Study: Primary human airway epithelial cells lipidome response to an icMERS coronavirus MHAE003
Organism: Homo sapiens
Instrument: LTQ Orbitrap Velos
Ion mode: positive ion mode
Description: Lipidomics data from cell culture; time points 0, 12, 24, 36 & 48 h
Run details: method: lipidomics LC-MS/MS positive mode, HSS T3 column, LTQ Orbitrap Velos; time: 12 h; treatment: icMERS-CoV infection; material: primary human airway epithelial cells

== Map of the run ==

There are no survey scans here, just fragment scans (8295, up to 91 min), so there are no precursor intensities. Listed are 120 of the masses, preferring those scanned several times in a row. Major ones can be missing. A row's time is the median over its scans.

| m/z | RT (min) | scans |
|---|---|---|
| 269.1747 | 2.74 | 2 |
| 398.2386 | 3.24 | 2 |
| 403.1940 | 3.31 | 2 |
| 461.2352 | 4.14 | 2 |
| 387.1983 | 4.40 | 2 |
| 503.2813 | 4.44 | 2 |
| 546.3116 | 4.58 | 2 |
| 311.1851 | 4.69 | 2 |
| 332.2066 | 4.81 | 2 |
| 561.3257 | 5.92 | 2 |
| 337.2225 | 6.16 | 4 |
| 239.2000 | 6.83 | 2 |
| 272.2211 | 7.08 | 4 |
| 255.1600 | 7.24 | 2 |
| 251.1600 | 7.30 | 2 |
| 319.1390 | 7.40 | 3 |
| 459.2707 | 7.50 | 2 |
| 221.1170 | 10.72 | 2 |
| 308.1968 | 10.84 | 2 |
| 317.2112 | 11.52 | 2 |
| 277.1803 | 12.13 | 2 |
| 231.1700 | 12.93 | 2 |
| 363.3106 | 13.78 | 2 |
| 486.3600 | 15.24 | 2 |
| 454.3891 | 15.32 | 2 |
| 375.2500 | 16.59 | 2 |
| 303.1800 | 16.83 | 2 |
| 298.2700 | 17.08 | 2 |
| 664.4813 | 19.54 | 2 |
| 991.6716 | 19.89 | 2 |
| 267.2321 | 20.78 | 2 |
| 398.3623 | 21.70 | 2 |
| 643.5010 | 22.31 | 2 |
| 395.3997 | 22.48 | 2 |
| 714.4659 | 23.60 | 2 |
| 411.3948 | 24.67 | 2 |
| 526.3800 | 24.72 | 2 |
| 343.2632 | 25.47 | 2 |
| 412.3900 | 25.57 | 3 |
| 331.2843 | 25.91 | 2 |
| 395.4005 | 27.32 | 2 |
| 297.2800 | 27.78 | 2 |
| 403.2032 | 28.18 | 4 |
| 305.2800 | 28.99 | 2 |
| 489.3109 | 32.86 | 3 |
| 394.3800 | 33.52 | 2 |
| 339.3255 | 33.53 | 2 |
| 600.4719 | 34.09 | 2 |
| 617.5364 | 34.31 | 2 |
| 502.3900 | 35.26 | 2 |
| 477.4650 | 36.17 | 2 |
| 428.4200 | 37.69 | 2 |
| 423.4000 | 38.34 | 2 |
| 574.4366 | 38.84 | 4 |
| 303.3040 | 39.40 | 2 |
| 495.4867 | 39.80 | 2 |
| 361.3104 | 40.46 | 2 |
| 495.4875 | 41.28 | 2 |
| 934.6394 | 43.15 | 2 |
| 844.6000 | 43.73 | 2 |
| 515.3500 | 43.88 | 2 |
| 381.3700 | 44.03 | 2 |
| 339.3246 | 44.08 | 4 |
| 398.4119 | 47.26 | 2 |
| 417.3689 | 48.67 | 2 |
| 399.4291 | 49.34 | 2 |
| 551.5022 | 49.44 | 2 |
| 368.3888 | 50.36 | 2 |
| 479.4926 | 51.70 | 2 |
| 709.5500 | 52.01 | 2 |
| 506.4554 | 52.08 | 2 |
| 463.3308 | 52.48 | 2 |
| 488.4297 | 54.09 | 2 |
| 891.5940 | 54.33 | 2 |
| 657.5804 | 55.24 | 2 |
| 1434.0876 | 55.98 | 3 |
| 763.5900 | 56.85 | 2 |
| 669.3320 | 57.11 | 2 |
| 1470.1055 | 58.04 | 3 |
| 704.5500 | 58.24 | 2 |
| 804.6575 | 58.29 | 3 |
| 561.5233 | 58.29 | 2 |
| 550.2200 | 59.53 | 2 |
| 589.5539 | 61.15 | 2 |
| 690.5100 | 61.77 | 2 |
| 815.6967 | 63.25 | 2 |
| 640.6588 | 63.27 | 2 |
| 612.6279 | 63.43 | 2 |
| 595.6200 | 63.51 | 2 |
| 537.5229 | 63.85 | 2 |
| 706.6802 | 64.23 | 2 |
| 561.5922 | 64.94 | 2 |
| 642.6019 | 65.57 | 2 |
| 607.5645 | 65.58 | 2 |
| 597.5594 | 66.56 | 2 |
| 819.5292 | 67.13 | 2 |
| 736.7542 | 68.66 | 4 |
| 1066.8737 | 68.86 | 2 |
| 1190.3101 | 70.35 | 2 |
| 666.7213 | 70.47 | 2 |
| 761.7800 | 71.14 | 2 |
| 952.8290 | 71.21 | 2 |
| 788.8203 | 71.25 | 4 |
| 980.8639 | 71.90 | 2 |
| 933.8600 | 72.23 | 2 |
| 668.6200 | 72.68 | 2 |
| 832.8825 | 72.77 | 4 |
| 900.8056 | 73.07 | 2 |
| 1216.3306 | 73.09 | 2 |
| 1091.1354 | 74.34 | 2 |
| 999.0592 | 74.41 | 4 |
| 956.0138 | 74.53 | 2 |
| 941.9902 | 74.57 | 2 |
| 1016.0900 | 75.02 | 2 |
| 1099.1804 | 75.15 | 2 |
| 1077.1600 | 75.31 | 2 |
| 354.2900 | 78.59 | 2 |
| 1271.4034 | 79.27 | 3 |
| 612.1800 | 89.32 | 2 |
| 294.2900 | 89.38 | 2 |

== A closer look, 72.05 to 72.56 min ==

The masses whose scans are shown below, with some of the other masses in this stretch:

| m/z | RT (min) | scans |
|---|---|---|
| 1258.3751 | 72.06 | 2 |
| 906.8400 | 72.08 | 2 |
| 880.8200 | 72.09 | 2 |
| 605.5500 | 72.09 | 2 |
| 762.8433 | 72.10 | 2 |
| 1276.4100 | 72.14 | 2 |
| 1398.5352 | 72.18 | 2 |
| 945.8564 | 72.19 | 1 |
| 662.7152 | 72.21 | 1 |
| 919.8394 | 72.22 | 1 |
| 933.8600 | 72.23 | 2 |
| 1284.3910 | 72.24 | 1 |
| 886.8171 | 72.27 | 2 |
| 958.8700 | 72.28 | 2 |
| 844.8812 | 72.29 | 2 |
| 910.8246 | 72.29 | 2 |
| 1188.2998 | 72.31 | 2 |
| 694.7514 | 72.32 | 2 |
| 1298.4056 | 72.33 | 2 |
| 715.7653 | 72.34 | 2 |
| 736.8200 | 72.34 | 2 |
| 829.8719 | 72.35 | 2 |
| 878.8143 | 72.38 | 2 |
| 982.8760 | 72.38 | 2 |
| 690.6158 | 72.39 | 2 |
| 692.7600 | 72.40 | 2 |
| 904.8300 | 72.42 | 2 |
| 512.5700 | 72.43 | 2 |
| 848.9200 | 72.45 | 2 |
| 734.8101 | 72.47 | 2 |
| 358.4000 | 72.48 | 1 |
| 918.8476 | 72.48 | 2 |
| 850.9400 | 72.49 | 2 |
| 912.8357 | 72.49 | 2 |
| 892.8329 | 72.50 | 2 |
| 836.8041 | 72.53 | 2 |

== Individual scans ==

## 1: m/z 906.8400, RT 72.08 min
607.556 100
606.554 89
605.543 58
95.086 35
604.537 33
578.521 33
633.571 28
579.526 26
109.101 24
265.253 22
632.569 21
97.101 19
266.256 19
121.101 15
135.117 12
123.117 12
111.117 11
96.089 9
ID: Ion formula C57H112NO6+; adduct and structure open. Likely class: Glycerolipids. This scan alone may not settle the call.
Assigned peaks: 95.086 C7H11+; 97.101 C7H13+; 109.101 C8H13+; 111.117 C8H15+; 121.101 C9H13+; 123.117 C9H15+; 135.117 C10H15+; 265.253 C18H33O+; 633.571 C40H75NO4+•

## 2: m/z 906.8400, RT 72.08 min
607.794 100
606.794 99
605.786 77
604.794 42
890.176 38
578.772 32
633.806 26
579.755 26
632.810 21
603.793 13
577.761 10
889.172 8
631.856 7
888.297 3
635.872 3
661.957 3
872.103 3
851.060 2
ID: Tentative composition C57H112NO6+. This scan alone may not settle the call.

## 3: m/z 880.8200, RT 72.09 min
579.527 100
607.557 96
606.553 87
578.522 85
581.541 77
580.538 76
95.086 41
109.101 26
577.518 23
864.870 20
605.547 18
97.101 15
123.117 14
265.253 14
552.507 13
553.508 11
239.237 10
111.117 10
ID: Fragments with one fitting formula: 123.117 C9H15+, 111.117 C8H15+, 109.101 C8H13+, 97.101 C7H13+, 95.086 C7H11+. Formula: undetermined. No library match.

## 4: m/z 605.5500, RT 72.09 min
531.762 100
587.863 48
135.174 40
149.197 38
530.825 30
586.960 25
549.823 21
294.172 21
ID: Ion formula C39H73O4+; adduct and structure open. This scan alone may not settle the call.

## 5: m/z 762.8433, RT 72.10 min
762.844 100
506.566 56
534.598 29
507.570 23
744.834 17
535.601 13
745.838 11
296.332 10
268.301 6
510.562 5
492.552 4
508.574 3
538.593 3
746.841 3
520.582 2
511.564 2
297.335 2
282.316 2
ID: Tentatively hexadecyl-hydroxy-dioctadecylazanium, CCCCCCCCCCCCCCCCCC[N+](O)(CCCCCCCCCCCCCCCC)CCCCCCCCCCCCCCCCCC or a related isomer (C52H108NO, [M]+).
Assigned peaks: 268.301 C18H38N+; 296.332 C20H42N+; 492.552 C34H70N+; 506.566 C35H72N+; 510.562 C34H72NO+; 520.582 C36H74N+; 534.598 C37H76N+; 538.593 C36H76NO+; 744.834 C52H106N+ (H2O lost); 762.844 C52H108NO+ (precursor)

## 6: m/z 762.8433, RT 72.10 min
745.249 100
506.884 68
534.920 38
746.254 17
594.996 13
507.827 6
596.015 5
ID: Tentative composition C52H108NO+. This scan alone may not settle the call.

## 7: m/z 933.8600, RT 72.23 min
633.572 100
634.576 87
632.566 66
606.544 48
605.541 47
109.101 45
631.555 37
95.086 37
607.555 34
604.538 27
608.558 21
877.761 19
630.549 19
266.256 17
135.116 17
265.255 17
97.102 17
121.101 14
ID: Tentative composition C58H113N2O6+. This ion alone may not settle the call.
Assigned peaks: 95.086 C7H11+; 97.102 C7H13+; 109.101 C8H13+; 121.101 C9H13+; 135.116 C10H15+; 605.541 C38H71NO4+•; 606.544 C38H72NO4+; 608.558 C38H74NO4+; 631.555 C40H73NO4+•; 632.566 C40H74NO4+; 633.572 C40H75NO4+•; 634.576 C40H76NO4+

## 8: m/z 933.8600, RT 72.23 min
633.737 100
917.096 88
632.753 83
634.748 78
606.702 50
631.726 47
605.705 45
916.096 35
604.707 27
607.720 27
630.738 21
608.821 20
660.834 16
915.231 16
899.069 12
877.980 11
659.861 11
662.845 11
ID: Tentative composition C58H113N2O6+. This scan alone may not settle the call.

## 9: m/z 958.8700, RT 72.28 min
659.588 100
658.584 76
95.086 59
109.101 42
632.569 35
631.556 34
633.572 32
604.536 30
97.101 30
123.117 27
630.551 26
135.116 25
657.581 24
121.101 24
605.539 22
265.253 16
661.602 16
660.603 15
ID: Fragments with one fitting formula: 135.116 C10H15+, 123.117 C9H15+, 121.101 C9H13+, 109.101 C8H13+, 97.101 C7H13+, 95.086 C7H11+. Formula: undetermined. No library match.

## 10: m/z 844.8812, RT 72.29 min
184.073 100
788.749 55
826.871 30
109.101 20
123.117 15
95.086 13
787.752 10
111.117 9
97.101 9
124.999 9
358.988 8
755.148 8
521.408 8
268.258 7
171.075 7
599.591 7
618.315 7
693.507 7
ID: Mass differences fit H2O to 826.871. Fragments with one fitting formula: 123.117 C9H15+, 111.117 C8H15+, 109.101 C8H13+, 97.101 C7H13+, 95.086 C7H11+. Formula: undetermined. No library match.

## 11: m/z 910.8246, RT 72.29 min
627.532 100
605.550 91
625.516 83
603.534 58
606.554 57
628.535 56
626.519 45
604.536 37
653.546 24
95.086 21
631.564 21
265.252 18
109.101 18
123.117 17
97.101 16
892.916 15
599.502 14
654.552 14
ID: Fragments with one fitting formula: 123.117 C9H15+, 109.101 C8H13+, 97.101 C7H13+, 95.086 C7H11+. Formula: undetermined. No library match.

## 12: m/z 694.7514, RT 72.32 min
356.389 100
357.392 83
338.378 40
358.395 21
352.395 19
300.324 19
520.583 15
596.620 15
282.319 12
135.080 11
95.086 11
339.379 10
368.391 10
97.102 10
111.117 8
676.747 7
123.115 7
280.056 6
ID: Fragments with one fitting formula: 111.117 C8H15+, 97.102 C7H13+, 95.086 C7H11+. Formula: undetermined. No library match.

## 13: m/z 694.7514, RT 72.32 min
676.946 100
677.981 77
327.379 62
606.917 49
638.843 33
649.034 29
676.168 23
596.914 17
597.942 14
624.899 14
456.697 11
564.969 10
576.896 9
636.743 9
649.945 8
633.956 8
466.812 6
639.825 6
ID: Likely inorganic or metal-containing ion.

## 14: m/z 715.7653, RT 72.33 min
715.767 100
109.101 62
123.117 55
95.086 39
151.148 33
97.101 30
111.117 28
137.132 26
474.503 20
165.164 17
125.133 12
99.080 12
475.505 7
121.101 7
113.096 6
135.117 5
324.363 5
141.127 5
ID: Fragments with one fitting formula: 165.164 C12H21+, 151.148 C11H19+, 137.132 C10H17+, 135.117 C10H15+, 125.133 C9H17+, 123.117 C9H15+, 121.101 C9H13+, 111.117 C8H15+, 109.101 C8H13+, 97.101 C7H13+, 95.086 C7H11+. Formula candidates: C50H99O+, score 0.22. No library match.

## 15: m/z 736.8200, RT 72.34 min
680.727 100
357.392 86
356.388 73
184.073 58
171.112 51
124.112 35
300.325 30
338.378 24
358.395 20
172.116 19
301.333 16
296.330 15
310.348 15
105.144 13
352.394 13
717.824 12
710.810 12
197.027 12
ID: Fragments with one fitting formula: 124.112 C8H14N+. Formula: undetermined. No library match.

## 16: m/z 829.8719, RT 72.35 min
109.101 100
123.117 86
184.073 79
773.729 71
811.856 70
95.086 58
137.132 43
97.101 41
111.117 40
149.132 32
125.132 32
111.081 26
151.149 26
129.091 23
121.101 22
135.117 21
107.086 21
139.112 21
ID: Fragments with one fitting formula: 149.132 C11H17+, 137.132 C10H17+, 135.117 C10H15+, 125.132 C9H17+, 123.117 C9H15+, 121.101 C9H13+, 111.117 C8H15+, 111.081 C7H11O+, 109.101 C8H13+, 107.086 C8H11+, 97.101 C7H13+, 95.086 C7H11+. Formula: undetermined. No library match.

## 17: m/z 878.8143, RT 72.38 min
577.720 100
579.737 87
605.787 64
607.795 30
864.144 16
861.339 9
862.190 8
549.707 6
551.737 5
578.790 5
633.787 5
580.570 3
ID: Ion formula C55H108NO6+; adduct and structure open. This scan alone may not settle the call.

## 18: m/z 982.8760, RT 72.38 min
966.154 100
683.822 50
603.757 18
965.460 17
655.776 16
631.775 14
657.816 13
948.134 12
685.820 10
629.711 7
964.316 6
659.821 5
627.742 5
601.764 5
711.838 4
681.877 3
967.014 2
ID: Tentative composition C63H116NO6+. Some main peaks are unassigned, so the spectrum may be mixed.

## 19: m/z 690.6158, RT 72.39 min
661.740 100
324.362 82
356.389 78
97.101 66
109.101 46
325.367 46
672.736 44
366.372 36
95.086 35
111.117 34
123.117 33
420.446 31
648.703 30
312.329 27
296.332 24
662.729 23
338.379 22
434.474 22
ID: Tentative composition C47H80NO2+. This scan alone may not settle the call.
Assigned peaks: 95.086 C7H11+; 97.101 C7H13+; 109.101 C8H13+; 111.117 C8H15+; 123.117 C9H15+; 296.332 C20H42N+; 324.362 C22H46N+; 338.379 C23H48N+; 356.389 C23H50NO+; 366.372 C24H48NO+; 434.474 C30H60N+

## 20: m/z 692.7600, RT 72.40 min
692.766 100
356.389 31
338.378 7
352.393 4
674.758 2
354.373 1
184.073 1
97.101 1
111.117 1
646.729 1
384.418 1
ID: Formula candidates: C47H98NO+, score 0.19. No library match.

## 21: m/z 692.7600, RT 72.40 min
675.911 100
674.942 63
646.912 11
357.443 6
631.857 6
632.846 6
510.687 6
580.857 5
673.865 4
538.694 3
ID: Likely inorganic or metal-containing ion.

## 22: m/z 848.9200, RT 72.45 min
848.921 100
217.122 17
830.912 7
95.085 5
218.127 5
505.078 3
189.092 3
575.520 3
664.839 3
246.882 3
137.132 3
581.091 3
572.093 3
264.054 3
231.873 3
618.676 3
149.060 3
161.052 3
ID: Mass differences fit H2O to 830.912. Fragments with one fitting formula: 95.085 C7H11+. Formula: undetermined. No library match.

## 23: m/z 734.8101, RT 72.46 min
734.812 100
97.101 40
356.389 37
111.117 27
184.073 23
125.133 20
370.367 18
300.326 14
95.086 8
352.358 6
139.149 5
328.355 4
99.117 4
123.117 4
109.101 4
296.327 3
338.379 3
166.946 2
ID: Fragments with one fitting formula: 139.149 C10H19+, 125.133 C9H17+, 123.117 C9H15+, 111.117 C8H15+, 109.101 C8H13+, 99.117 C7H15+, 97.101 C7H13+, 95.086 C7H11+. Formula candidates: C50H104NO+, score 0.44. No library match.

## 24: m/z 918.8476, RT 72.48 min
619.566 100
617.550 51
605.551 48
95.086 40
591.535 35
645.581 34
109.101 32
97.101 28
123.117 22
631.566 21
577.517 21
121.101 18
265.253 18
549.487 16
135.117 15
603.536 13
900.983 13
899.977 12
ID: [M+NH4]+ of TG 55:2, C58H108O6 (rule-based lipid annotation).
Assigned peaks: 95.086 C7H11+; 97.101 C7H13+; 109.101 C8H13+; 121.101 C9H13+; 123.117 C9H15+; 135.117 C10H15+; 265.253 C18H33O+; 549.487 C35H65O4+; 577.517 C37H69O4+; 591.535 C38H71O4+; 603.536 C39H71O4+; 605.551 C39H73O4+; 617.550 C40H73O4+; 619.566 C40H75O4+; 631.566 C41H75O4+; 645.581 C42H77O4+

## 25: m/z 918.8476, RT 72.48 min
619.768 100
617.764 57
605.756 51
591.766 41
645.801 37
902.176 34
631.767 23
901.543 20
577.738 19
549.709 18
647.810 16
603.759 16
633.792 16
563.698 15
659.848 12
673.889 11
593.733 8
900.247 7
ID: Tentative composition C58H112NO6+.

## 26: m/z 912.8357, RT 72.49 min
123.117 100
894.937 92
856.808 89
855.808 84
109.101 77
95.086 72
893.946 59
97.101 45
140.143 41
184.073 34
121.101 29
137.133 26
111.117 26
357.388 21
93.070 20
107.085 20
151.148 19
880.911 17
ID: Fragments with one fitting formula: 151.148 C11H19+, 140.143 C9H18N+, 137.133 C10H17+, 123.117 C9H15+, 121.101 C9H13+, 111.117 C8H15+, 109.101 C8H13+, 107.085 C8H11+, 97.101 C7H13+, 95.086 C7H11+, 93.070 C7H9+. Formula: undetermined. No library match.

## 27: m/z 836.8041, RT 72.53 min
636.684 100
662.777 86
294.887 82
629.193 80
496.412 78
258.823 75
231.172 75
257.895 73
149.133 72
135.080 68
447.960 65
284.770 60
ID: Tentative composition C53H106NO5+.

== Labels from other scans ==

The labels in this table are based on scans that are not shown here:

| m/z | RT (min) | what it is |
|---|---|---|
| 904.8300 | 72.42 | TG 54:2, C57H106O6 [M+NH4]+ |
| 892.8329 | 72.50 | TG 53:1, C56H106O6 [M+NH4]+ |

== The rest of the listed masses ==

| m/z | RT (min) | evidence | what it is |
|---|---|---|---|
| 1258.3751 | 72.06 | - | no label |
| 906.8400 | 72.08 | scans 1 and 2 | probably C57H112NO6+ |
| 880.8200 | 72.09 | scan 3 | no label |
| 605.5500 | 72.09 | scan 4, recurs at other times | probably C39H73O4+ (perhaps background, or a peak's tail) |
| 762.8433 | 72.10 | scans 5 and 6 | tentatively hexadecyl-hydroxy-dioctadecylazanium or an isomer, C52H108NO [M]+, usually a lab contaminant |
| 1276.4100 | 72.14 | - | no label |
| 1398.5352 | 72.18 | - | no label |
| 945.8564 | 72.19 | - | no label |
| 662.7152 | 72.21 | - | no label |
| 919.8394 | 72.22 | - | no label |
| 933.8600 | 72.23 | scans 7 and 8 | tentatively C58H113N2O6+ |
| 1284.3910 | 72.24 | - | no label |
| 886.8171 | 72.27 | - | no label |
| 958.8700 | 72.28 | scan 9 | no label |
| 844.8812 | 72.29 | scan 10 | no label |
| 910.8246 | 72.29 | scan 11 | no label |
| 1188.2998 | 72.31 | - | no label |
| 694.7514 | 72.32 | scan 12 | no label |
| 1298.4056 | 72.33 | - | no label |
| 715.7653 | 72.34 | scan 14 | no label |
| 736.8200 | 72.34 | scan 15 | no label |
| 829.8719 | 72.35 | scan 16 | no label |
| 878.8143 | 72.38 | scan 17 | probably C55H108NO6+ |
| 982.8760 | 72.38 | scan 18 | tentatively C63H116NO6+ (the spectrum may be mixed) |
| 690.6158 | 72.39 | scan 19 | tentatively C47H80NO2+ |
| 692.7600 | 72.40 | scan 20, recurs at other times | no label (perhaps background, or a peak's tail) |
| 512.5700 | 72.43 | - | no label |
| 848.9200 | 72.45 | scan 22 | no label |
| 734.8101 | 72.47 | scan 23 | no label |
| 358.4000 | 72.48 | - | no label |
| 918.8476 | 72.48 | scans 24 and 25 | TG 55:2, C58H108O6 [M+NH4]+ |
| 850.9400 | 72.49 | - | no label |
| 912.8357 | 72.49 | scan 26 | no label |
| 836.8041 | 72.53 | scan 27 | tentatively C53H106NO5+ |